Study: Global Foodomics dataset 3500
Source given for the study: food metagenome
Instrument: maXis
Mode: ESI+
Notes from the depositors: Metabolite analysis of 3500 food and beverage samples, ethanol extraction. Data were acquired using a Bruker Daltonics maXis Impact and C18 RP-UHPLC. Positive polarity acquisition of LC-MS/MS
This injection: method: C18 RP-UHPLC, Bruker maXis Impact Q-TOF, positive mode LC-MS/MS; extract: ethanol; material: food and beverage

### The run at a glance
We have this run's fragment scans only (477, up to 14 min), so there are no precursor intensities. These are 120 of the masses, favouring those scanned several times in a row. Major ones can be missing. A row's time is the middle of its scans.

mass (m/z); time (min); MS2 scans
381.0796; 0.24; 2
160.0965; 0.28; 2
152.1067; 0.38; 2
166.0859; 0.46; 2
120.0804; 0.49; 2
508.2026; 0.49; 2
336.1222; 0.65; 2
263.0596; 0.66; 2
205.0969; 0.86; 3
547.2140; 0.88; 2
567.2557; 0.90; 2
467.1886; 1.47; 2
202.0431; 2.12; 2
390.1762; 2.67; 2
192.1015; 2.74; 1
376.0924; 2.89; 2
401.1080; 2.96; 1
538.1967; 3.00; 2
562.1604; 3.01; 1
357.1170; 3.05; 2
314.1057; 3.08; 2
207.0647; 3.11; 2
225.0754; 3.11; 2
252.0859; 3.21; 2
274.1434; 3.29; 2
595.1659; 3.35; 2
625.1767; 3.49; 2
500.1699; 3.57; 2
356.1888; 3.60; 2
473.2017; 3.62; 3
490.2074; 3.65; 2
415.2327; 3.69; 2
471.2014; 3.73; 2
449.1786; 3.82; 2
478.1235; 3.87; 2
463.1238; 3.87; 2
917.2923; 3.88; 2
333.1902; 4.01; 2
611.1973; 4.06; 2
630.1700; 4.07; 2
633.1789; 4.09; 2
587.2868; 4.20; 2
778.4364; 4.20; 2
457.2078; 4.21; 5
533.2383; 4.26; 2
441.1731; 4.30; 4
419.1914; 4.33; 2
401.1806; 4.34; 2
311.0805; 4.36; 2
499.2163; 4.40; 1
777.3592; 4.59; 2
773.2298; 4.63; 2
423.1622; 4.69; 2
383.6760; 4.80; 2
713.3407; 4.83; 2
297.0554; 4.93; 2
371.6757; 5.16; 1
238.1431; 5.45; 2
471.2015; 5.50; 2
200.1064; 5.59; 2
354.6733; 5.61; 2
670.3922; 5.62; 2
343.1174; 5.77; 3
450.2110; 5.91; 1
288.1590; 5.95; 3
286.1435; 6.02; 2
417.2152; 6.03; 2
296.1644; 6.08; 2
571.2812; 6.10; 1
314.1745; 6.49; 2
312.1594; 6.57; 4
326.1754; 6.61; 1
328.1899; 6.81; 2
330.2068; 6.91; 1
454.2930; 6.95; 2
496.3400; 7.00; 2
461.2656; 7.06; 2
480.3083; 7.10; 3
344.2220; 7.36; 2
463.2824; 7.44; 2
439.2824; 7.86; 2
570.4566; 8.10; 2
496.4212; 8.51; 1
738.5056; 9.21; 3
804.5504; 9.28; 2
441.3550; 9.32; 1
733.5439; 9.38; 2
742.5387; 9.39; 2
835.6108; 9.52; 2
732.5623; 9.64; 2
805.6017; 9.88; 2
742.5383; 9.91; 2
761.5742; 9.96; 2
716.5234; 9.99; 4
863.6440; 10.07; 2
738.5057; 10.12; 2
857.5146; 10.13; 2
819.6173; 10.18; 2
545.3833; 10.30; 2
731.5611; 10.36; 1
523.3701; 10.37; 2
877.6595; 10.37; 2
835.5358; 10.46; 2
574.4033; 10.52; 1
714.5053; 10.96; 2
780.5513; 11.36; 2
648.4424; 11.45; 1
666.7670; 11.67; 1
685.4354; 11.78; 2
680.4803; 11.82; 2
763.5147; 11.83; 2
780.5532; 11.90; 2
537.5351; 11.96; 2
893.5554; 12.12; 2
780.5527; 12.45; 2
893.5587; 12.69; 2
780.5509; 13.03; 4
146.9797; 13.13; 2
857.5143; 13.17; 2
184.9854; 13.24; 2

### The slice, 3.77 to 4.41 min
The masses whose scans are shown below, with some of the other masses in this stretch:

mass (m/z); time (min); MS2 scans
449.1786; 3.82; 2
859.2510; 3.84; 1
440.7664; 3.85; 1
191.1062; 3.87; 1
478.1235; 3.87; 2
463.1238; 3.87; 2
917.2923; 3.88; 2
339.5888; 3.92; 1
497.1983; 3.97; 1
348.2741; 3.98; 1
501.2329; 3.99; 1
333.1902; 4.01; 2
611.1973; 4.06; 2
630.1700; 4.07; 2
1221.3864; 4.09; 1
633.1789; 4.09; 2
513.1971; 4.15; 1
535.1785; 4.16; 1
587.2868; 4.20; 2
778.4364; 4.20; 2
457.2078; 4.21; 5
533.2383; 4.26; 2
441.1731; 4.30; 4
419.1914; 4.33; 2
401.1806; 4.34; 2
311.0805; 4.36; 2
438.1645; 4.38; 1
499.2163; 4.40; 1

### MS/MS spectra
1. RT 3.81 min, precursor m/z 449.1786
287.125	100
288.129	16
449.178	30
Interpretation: C21H30NaO9+; most likely C21H30O9 as [M+Na]+. No structure assigned.
Peak assignments:
- 449.178: precursor
- 287.125: C15H20NaO4+

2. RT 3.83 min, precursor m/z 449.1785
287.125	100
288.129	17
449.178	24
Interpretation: C21H30NaO9+; most likely C21H30O9 as [M+Na]+. No structure assigned.
Peak assignments:
- 449.178: precursor
- 287.125: C15H20NaO4+

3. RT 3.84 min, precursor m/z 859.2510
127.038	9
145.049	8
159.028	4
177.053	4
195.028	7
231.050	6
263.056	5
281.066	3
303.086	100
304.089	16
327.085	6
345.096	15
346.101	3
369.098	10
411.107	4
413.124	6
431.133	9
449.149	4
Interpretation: Ion formula C37H47O23+; adduct and structure open.
Peak assignments:
- 431.133: C22H23O9+
- 413.124: C22H21O8+
- 411.107: C22H19O8+
- 369.098: C20H17O7+
- 345.096: C18H17O7+
- 327.085: C18H15O6+
- 303.086: C16H15O6+
- 263.056: C13H11O6+
- 231.050: C9H11O7+
- 195.028: C9H7O5+
- 159.028: C6H7O5+
- 145.049: C6H9O4+
- 127.038: C6H7O3+

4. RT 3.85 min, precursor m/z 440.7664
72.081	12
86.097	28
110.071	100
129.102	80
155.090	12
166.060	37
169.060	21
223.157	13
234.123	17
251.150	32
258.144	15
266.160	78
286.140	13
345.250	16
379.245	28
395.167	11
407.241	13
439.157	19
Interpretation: Low-mass fragments fit 169.060 C7H9N2O3+, 86.097 C5H12N+, 72.081 C4H10N+. Commonly read as 86.097 (leucine or isoleucine immonium), though other structures fit. No formula scored well. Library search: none.

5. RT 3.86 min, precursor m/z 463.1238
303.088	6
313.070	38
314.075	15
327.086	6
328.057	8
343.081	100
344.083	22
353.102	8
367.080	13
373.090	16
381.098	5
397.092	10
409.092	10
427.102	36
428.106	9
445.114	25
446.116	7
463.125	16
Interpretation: [M+H]+ of C22H22O11. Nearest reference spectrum Scoparin, O(C)c1cc(-c2cc(=O)c3c(O)cc(O)c(C4OC(CO)C(O)C(O)C4O)c3o2)ccc1O; the fit is partial, so an isomer is as likely. Could also be Isoscoparin (COc1cc(-c2cc(=O)c3c(O)c(C4OC(CO)C(O)C(O)C4O)c(O)cc3o2)ccc1O). Belongs to Phenylpropanoids and polyketides > Flavonoids.
Peak assignments:
- 463.125: precursor
- 445.114: C22H21O10+ (loss of H2O)
- 427.102: C22H19O9+ (loss of 2 H2O)
- 409.092: C22H17O8+ (loss of 3 H2O)
- 397.092: C21H17O8+
- 373.090: C19H17O8+ (loss of C3H6O3)
- 367.080: C20H15O7+
- 353.102: C20H17O6+
- 343.081: C18H15O7+
- 313.070: C17H13O6+

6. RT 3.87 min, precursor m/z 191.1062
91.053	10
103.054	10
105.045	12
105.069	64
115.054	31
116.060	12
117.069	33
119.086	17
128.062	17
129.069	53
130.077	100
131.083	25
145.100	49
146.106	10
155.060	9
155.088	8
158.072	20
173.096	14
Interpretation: C12H15O2+; most likely C12H14O2 as [M+H]+. No structure assigned.
Structure candidates for C12H14O2 [M+H]+, most likely first:
- 3,3,4,7-tetramethyl-2-benzofuran-1-one, Cc1ccc(C)c2c1C(=O)OC2(C)C (0.07)
- 3,3,5,7-tetramethyl-2-benzofuran-1-one, Cc1cc(C)c2c(c1)C(C)(C)OC2=O (0.07)
- Cc1ccc(C)c2c1CC(C)OC2=O (in silico) (0.06)
- none of these (0.80)
Peak assignments:
- 173.096: C12H13O+ (loss of H2O)
- 158.072: C11H10O+•
- 145.100: C11H13+ (loss of CH2O2)
- 130.077: C10H10+•
- 129.069: C10H9+ (loss of C2H6O2)
- 128.062: C10H8+•
- 119.086: C9H11+ (loss of C3H4O2)
- 117.069: C9H9+ (loss of C3H6O2)
- 115.054: C9H7+ (loss of C3H8O2)
- 105.069: C8H9+ (loss of C4H6O2)
- 103.054: C8H7+ (loss of C4H8O2)

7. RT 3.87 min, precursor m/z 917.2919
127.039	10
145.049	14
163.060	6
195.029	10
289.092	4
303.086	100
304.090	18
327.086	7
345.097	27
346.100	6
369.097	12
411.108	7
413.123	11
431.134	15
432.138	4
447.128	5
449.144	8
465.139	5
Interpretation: Ion formula C40H53O24+; adduct and structure open.
Peak assignments:
- 465.139: C22H25O11+
- 449.144: C22H25O10+
- 447.128: C22H23O10+
- 431.134: C22H23O9+
- 413.123: C22H21O8+
- 411.108: C22H19O8+
- 369.097: C20H17O7+
- 345.097: C18H17O7+
- 327.086: C18H15O6+
- 303.086: C16H15O6+
- 195.029: C9H7O5+
- 163.060: C6H11O5+
- 145.049: C6H9O4+
- 127.039: C6H7O3+

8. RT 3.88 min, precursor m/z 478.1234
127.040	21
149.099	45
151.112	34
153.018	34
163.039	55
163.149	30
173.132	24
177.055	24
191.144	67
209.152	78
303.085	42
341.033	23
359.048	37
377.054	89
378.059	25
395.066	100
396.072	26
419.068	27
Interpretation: Low-mass fragments fit 173.132 C13H17+, 151.112 C10H15O+. Tentative formulas, best first: C26H25NO4PS+ 0.16. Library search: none.

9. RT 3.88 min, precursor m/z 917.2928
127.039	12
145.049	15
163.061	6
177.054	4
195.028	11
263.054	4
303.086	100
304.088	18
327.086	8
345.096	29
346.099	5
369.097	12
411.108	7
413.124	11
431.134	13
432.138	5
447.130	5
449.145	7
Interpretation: Ion formula C40H53O24+; adduct and structure open.
Peak assignments:
- 449.145: C22H25O10+
- 447.130: C22H23O10+
- 431.134: C22H23O9+
- 413.124: C22H21O8+
- 411.108: C22H19O8+
- 369.097: C20H17O7+
- 345.096: C18H17O7+
- 327.086: C18H15O6+
- 303.086: C16H15O6+
- 263.054: C13H11O6+
- 195.028: C9H7O5+
- 177.054: C10H9O3+
- 163.061: C6H11O5+
- 145.049: C6H9O4+
- 127.039: C6H7O3+

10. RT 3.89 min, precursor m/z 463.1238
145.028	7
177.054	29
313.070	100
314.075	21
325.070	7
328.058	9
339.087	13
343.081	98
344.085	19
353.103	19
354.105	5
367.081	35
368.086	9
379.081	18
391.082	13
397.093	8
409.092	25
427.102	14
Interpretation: Ion formula C22H23O11+; adduct and structure open. Class: Flavonoids.
Peak assignments:
- 427.102: C22H19O9+ (loss of 2 H2O)
- 409.092: C22H17O8+ (loss of 3 H2O)
- 397.093: C21H17O8+
- 391.082: C22H15O7+
- 379.081: C21H15O7+
- 367.081: C20H15O7+
- 353.103: C20H17O6+
- 343.081: C18H15O7+
- 339.087: C19H15O6+
- 325.070: C18H13O6+
- 313.070: C17H13O6+
- 177.054: C10H9O3+
- 145.028: C9H5O2+

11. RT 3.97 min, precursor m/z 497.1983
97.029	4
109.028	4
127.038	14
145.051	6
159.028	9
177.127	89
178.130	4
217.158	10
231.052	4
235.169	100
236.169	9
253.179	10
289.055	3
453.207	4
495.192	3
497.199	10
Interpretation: C22H34NaO11+; most likely C22H34O11 as [M+Na]+. No structure assigned. A better scan would help confirm this.
Peak assignments:
- 253.179: C15H25O3+
- 235.169: C15H23O2+
- 217.158: C15H21O+
- 177.127: C12H17O+
- 159.028: C6H7O5+
- 127.038: C6H7O3+
- 109.028: C6H5O2+

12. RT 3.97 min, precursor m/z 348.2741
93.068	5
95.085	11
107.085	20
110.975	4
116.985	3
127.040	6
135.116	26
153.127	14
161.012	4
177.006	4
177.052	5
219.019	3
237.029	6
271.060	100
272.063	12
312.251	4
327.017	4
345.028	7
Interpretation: Low-mass fragments fit 135.116 C10H15+, 107.085 C8H11+, 95.085 C7H11+. No formula scored well. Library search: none.

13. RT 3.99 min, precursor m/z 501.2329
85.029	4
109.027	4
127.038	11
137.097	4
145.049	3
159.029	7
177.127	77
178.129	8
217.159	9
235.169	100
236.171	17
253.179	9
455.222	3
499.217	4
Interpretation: C24H37O11+; most likely C24H36O11 as [M+H]+. No structure assigned.
Peak assignments:
- 253.179: C15H25O3+
- 235.169: C15H23O2+
- 217.159: C15H21O+
- 177.127: C12H17O+
- 159.029: C6H7O5+
- 127.038: C6H7O3+

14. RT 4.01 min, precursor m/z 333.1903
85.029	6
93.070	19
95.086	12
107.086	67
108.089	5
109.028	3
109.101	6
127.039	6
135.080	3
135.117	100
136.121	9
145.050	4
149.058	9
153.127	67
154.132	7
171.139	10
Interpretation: C16H29O7+; most likely C16H28O7 as [M+H]+. No structure assigned. Class: Prenol lipids.
Peak assignments:
- 153.127: C10H17O+
- 135.117: C10H15+
- 127.039: C6H7O3+
- 109.101: C8H13+
- 107.086: C8H11+
- 95.086: C7H11+
- 93.070: C7H9+
- 85.029: C4H5O2+

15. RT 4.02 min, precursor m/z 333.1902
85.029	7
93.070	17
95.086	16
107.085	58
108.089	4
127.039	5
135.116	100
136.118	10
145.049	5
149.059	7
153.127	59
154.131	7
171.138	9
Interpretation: C16H29O7+; most likely C16H28O7 as [M+H]+. No structure assigned. Class: Prenol lipids.
Peak assignments:
- 171.138: C10H19O2+
- 153.127: C10H17O+
- 149.059: C9H9O2+
- 145.049: C6H9O4+
- 135.116: C10H15+
- 127.039: C6H7O3+
- 107.085: C8H11+
- 95.086: C7H11+
- 93.070: C7H9+
- 85.029: C4H5O2+

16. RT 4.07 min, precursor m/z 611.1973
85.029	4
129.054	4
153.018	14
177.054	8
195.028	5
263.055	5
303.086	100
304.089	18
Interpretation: [M+H]+ of C28H34O15; a weak lead is Hesperidin, COc1ccc(C2CC(=O)c3c(O)cc(OC4OC(COC5OC(C)C(O)C(O)C5O)C(O)C(O)C4O)cc3O2)cc1O or something close to it.
Peak assignments:
- 303.086: C16H15O6+
- 263.055: C13H11O6+
- 195.028: C9H7O5+
- 177.054: C10H9O3+
- 153.018: C7H5O4+
- 129.054: C6H9O3+
- 85.029: C4H5O2+

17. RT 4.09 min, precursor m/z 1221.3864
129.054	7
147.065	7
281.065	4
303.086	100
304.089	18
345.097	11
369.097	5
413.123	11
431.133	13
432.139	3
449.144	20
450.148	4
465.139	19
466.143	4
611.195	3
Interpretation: Appears at about the same time as scan 16, and together they fit one molecule, C28H34O15, as [M+H]+ there and [2M+H]+ here. The ion is then C56H69O30+.
Peak assignments:
- 465.139: C22H25O11+
- 449.144: C22H25O10+
- 431.133: C22H23O9+
- 413.123: C22H21O8+
- 369.097: C20H17O7+
- 345.097: C18H17O7+
- 303.086: C16H15O6+
- 147.065: C6H11O4+
- 129.054: C6H9O3+

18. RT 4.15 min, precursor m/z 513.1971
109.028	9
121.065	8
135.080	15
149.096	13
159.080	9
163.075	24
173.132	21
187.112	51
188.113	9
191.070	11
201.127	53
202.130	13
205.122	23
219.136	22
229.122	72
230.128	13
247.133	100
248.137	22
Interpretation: Ion formula C24H33O12+; adduct and structure open.
Peak assignments:
- 247.133: C15H19O3+
- 229.122: C15H17O2+
- 219.136: C14H19O2+
- 205.122: C13H17O2+
- 201.127: C14H17O+
- 191.070: C11H11O3+
- 187.112: C13H15O+
- 173.132: C13H17+
- 163.075: C10H11O2+
- 159.080: C11H11O+
- 149.096: C10H13O+
- 135.080: C9H11O+
- 121.065: C8H9O+
- 109.028: C6H5O2+

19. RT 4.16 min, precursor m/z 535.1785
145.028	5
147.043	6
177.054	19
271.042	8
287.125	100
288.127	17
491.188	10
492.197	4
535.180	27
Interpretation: C24H32NaO12+; most likely C24H32O12 as [M+Na]+. No structure assigned.
Peak assignments:
- 535.180: precursor
- 491.188: C23H32NaO10+ (loss of CO2)
- 287.125: C15H20NaO4+
- 271.042: C9H12NaO8+
- 177.054: C10H9O3+
- 147.043: C9H7O2+
- 145.028: C9H5O2+

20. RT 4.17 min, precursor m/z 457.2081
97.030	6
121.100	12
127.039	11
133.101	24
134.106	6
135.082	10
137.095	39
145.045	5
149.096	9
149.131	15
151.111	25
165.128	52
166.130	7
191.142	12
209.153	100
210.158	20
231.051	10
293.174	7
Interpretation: C22H33O10+; most likely C22H32O10 as [M+H]+. No structure assigned.
Structure candidates for C22H32O10 [M+H]+, most likely first:
- CC1=CC(=O)CC(C)(C)C1C=CC(C)OC1OC(COC(=O)CC(=O)O)C(O)C(O)C1O (in silico) (0.15)
- none of these (0.85)
Peak assignments:
- 293.174: C17H25O4+
- 209.153: C13H21O2+
- 191.142: C13H19O+
- 165.128: C11H17O+
- 151.111: C10H15O+
- 149.131: C11H17+
- 149.096: C10H13O+
- 137.095: C9H13O+
- 133.101: C10H13+
- 127.039: C6H7O3+
- 121.100: C9H13+

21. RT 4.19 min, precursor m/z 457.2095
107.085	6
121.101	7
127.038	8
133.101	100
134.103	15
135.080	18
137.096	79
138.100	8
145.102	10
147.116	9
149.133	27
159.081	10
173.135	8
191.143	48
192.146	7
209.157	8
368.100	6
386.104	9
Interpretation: C22H33O10+; most likely C22H32O10 as [M+H]+. No structure assigned. Class: Fatty Acyls.
Structure candidates for C22H32O10 [M+H]+, most likely first:
- CC1=CC(=O)CC(C)(C)C1C=CC(C)OC1OC(COC(=O)CC(=O)O)C(O)C(O)C1O (in silico) (0.21)
- none of these (0.79)
Peak assignments:
- 191.143: C13H19O+
- 159.081: C11H11O+
- 147.116: C11H15+
- 137.096: C9H13O+
- 135.080: C9H11O+
- 133.101: C10H13+
- 127.038: C6H7O3+
- 121.101: C9H13+
- 107.085: C8H11+

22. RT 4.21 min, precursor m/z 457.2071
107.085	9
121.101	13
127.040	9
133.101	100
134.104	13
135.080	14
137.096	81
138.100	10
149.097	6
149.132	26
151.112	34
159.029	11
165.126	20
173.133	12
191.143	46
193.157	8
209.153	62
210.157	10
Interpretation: Ion formula C22H33O10+; adduct and structure open. Class: Fatty Acyls.
Peak assignments:
- 209.153: C13H21O2+
- 193.157: C13H21O+
- 191.143: C13H19O+
- 173.133: C13H17+
- 165.126: C11H17O+
- 159.029: C6H7O5+
- 151.112: C10H15O+
- 149.132: C11H17+
- 137.096: C9H13O+
- 135.080: C9H11O+
- 133.101: C10H13+
- 127.040: C6H7O3+
- 121.101: C9H13+
- 107.085: C8H11+

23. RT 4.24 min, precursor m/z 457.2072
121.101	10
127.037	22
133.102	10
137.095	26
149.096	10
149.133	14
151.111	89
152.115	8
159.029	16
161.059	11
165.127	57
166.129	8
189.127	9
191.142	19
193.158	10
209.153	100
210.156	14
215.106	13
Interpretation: Ion formula C22H33O10+; adduct and structure open.
Peak assignments:
- 215.106: C14H15O2+
- 209.153: C13H21O2+
- 193.158: C13H21O+
- 191.142: C13H19O+
- 189.127: C13H17O+
- 165.127: C11H17O+
- 161.059: C10H9O2+
- 159.029: C6H7O5+
- 151.111: C10H15O+
- 149.133: C11H17+
- 149.096: C10H13O+
- 137.095: C9H13O+
- 133.102: C10H13+
- 121.101: C9H13+

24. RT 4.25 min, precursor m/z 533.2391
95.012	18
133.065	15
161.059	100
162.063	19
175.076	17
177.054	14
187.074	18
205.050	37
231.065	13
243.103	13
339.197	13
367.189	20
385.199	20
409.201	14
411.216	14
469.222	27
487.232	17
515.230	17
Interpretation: C28H37O10+; most likely C28H36O10 as [M+H]+. No structure assigned.
Structure candidates for C28H36O10 [M+H]+, most likely first:
- Nomilinic acid, CC(=O)OC(CC(=O)O)C1(C)C(C(C)(C)O)CC(=O)C2(C)C1CCC1(C)C(c3ccoc3)OC(=O)C3OC312 (0.41)
- CC(=O)OC1CC(=O)OCC12C(C(C)(C)O)CC(O)C1(C)C2CCC2(C)C(c3ccoc3)OC(=O)C3OC321 (0.03)
- CC(=O)OC1CC2C(C)(C)OC(=O)CC(O)C2(C)C2C(O)CC3(C)C(c4ccoc4)OC(=O)C4OC43C12C (0.03)
- CC(=O)OC1CC(=O)OC(C)(C)C2C(O)C(O)C3(C)C(CCC4(C)C(c5ccoc5)OC(=O)C5OC543)C12C (in silico) (0.03)
- CC(=O)OC(C)(C)C1C(=O)CC2(C)C(CCC3(C)C(c4ccoc4)OC(=O)C4OC432)C1(C)C(O)CC(=O)O (0.03)
- none of these (0.47)
Peak assignments:
- 487.232: C27H35O8+ (loss of CH2O2)
- 469.222: C27H33O7+ (loss of CH2O2 + H2O)
- 411.216: C25H31O5+
- 409.201: C25H29O5+
- 385.199: C23H29O5+
- 367.189: C23H27O4+
- 231.065: C13H11O4+
- 205.050: C11H9O4+
- 187.074: C12H11O2+
- 177.054: C10H9O3+
- 161.059: C10H9O2+
- 133.065: C9H9O+
- 95.012: C5H3O2+

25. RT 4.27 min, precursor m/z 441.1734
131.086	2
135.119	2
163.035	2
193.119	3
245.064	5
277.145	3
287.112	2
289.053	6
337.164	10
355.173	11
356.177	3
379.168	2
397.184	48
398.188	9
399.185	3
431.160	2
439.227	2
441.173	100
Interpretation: C19H30NaO10+; most likely C19H30O10 as [M+Na]+. No structure assigned.
Peak assignments:
- 441.173: precursor
- 397.184: C18H30NaO8+ (loss of CO2)
- 355.173: C16H28NaO7+ (loss of C3H2O3)
- 337.164: C18H25O6+
- 287.112: C13H19O7+
- 245.064: C10H13O7+
- 193.119: C10H18NaO2+

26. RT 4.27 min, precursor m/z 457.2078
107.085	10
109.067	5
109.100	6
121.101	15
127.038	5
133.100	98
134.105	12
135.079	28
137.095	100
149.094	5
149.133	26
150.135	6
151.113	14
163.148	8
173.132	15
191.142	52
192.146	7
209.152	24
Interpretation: Ion formula C22H33O10+; adduct and structure open.
Peak assignments:
- 209.152: C13H21O2+
- 191.142: C13H19O+
- 173.132: C13H17+
- 163.148: C12H19+
- 149.133: C11H17+
- 137.095: C9H13O+
- 135.079: C9H11O+
- 133.100: C10H13+
- 127.038: C6H7O3+
- 121.101: C9H13+
- 107.085: C8H11+

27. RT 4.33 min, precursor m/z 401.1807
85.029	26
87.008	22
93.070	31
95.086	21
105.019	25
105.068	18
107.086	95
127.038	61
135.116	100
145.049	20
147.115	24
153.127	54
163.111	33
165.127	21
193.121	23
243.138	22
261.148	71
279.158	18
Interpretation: Ion formula C19H29O9+; adduct and structure open.
Peak assignments:
- 279.158: C16H23O4+
- 261.148: C16H21O3+
- 243.138: C16H19O2+
- 193.121: C12H17O2+
- 165.127: C11H17O+
- 163.111: C11H15O+
- 153.127: C10H17O+
- 145.049: C6H9O4+
- 135.116: C10H15+
- 127.038: C6H7O3+
- 107.086: C8H11+
- 105.019: C3H5O4+
- 95.086: C7H11+
- 93.070: C7H9+
- 87.008: C3H3O3+

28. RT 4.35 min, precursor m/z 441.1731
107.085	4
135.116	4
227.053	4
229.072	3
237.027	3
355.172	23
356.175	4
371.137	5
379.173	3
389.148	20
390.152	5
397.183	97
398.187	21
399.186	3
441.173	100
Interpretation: C19H30NaO10+; most likely C19H30O10 as [M+Na]+. No structure assigned.
Peak assignments:
- 441.173: precursor
- 397.183: C18H30NaO8+ (loss of CO2)
- 355.172: C16H28NaO7+ (loss of C3H2O3)

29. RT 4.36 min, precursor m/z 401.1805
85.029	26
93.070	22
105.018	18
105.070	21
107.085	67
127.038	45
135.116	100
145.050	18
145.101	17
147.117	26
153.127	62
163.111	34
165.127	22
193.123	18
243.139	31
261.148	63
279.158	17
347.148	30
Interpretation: Ion formula C19H29O9+; adduct and structure open.
Peak assignments:
- 347.148: C19H23O6+ (loss of 3 H2O)
- 279.158: C16H23O4+
- 261.148: C16H21O3+
- 243.139: C16H19O2+
- 165.127: C11H17O+
- 163.111: C11H15O+
- 153.127: C10H17O+
- 147.117: C11H15+
- 145.101: C11H13+
- 145.050: C6H9O4+
- 135.116: C10H15+
- 127.038: C6H7O3+
- 107.085: C8H11+
- 105.070: C8H9+
- 105.018: C3H5O4+
- 93.070: C7H9+

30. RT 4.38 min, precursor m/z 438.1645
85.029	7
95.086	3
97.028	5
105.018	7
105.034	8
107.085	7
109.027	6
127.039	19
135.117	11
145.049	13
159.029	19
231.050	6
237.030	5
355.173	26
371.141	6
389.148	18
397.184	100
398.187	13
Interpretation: Low-mass fragments fit 135.117 C10H15+, 127.039 C6H7O3+, 107.085 C8H11+, 105.018 C3H5O4+. No formula scored well. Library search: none.

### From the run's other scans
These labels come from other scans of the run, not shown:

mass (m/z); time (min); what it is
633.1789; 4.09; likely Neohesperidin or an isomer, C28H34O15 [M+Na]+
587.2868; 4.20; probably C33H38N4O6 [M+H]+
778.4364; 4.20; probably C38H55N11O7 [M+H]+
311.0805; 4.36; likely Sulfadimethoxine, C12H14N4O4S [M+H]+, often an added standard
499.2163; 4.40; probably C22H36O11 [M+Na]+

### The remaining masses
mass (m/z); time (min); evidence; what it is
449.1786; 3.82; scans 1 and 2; probably C21H30O9 [M+Na]+
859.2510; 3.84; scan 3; C37H47O23+
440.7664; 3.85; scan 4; no label
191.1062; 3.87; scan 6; probably C12H14O2 [M+H]+
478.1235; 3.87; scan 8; no label
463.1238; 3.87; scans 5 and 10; tentatively Scoparin or an isomer, C22H22O11 [M+H]+
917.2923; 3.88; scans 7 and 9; C40H53O24+
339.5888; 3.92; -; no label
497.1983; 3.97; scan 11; probably C22H34O11 [M+Na]+
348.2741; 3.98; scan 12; no label
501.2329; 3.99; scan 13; probably C24H36O11 [M+H]+
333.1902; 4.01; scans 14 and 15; probably C16H28O7 [M+H]+
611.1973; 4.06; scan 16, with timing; tentatively Hesperidin or an isomer, C28H34O15 [M+H]+, though it may just be [M+H]+ of the molecule that gives 633.1789 (likely Neohesperidin or an isomer)
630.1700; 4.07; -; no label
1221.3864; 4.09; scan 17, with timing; probably [2M+H]+ of the molecule that gives 633.1789 (likely Neohesperidin or an isomer)
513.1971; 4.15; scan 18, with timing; probably [M+H]+ of the molecule that gives 535.1785 (C24H32O12)
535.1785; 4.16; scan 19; probably C24H32O12 [M+Na]+
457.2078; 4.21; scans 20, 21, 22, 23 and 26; probably C22H32O10 [M+H]+
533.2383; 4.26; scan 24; probably C28H36O10 [M+H]+
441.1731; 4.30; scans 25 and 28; probably C19H30O10 [M+Na]+
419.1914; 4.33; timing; probably [M+H]+ of the molecule that gives 441.1731 (C19H30O10)
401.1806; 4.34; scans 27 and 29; C19H29O9+
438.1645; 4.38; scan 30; no label

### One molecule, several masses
- At 4.09 min, 2 masses probably come from one molecule, likely Neohesperidin or an isomer (C28H34O15): 633.1789 [M+Na]+ and 1221.3864 [2M+H]+.
- At 4.16 min, 2 masses probably come from one molecule, C24H32O12: 535.1785 [M+Na]+ and 513.1971 [M+H]+.
- At 4.30 min, 2 masses probably come from one molecule, C19H30O10: 441.1731 [M+Na]+ and 419.1914 [M+H]+.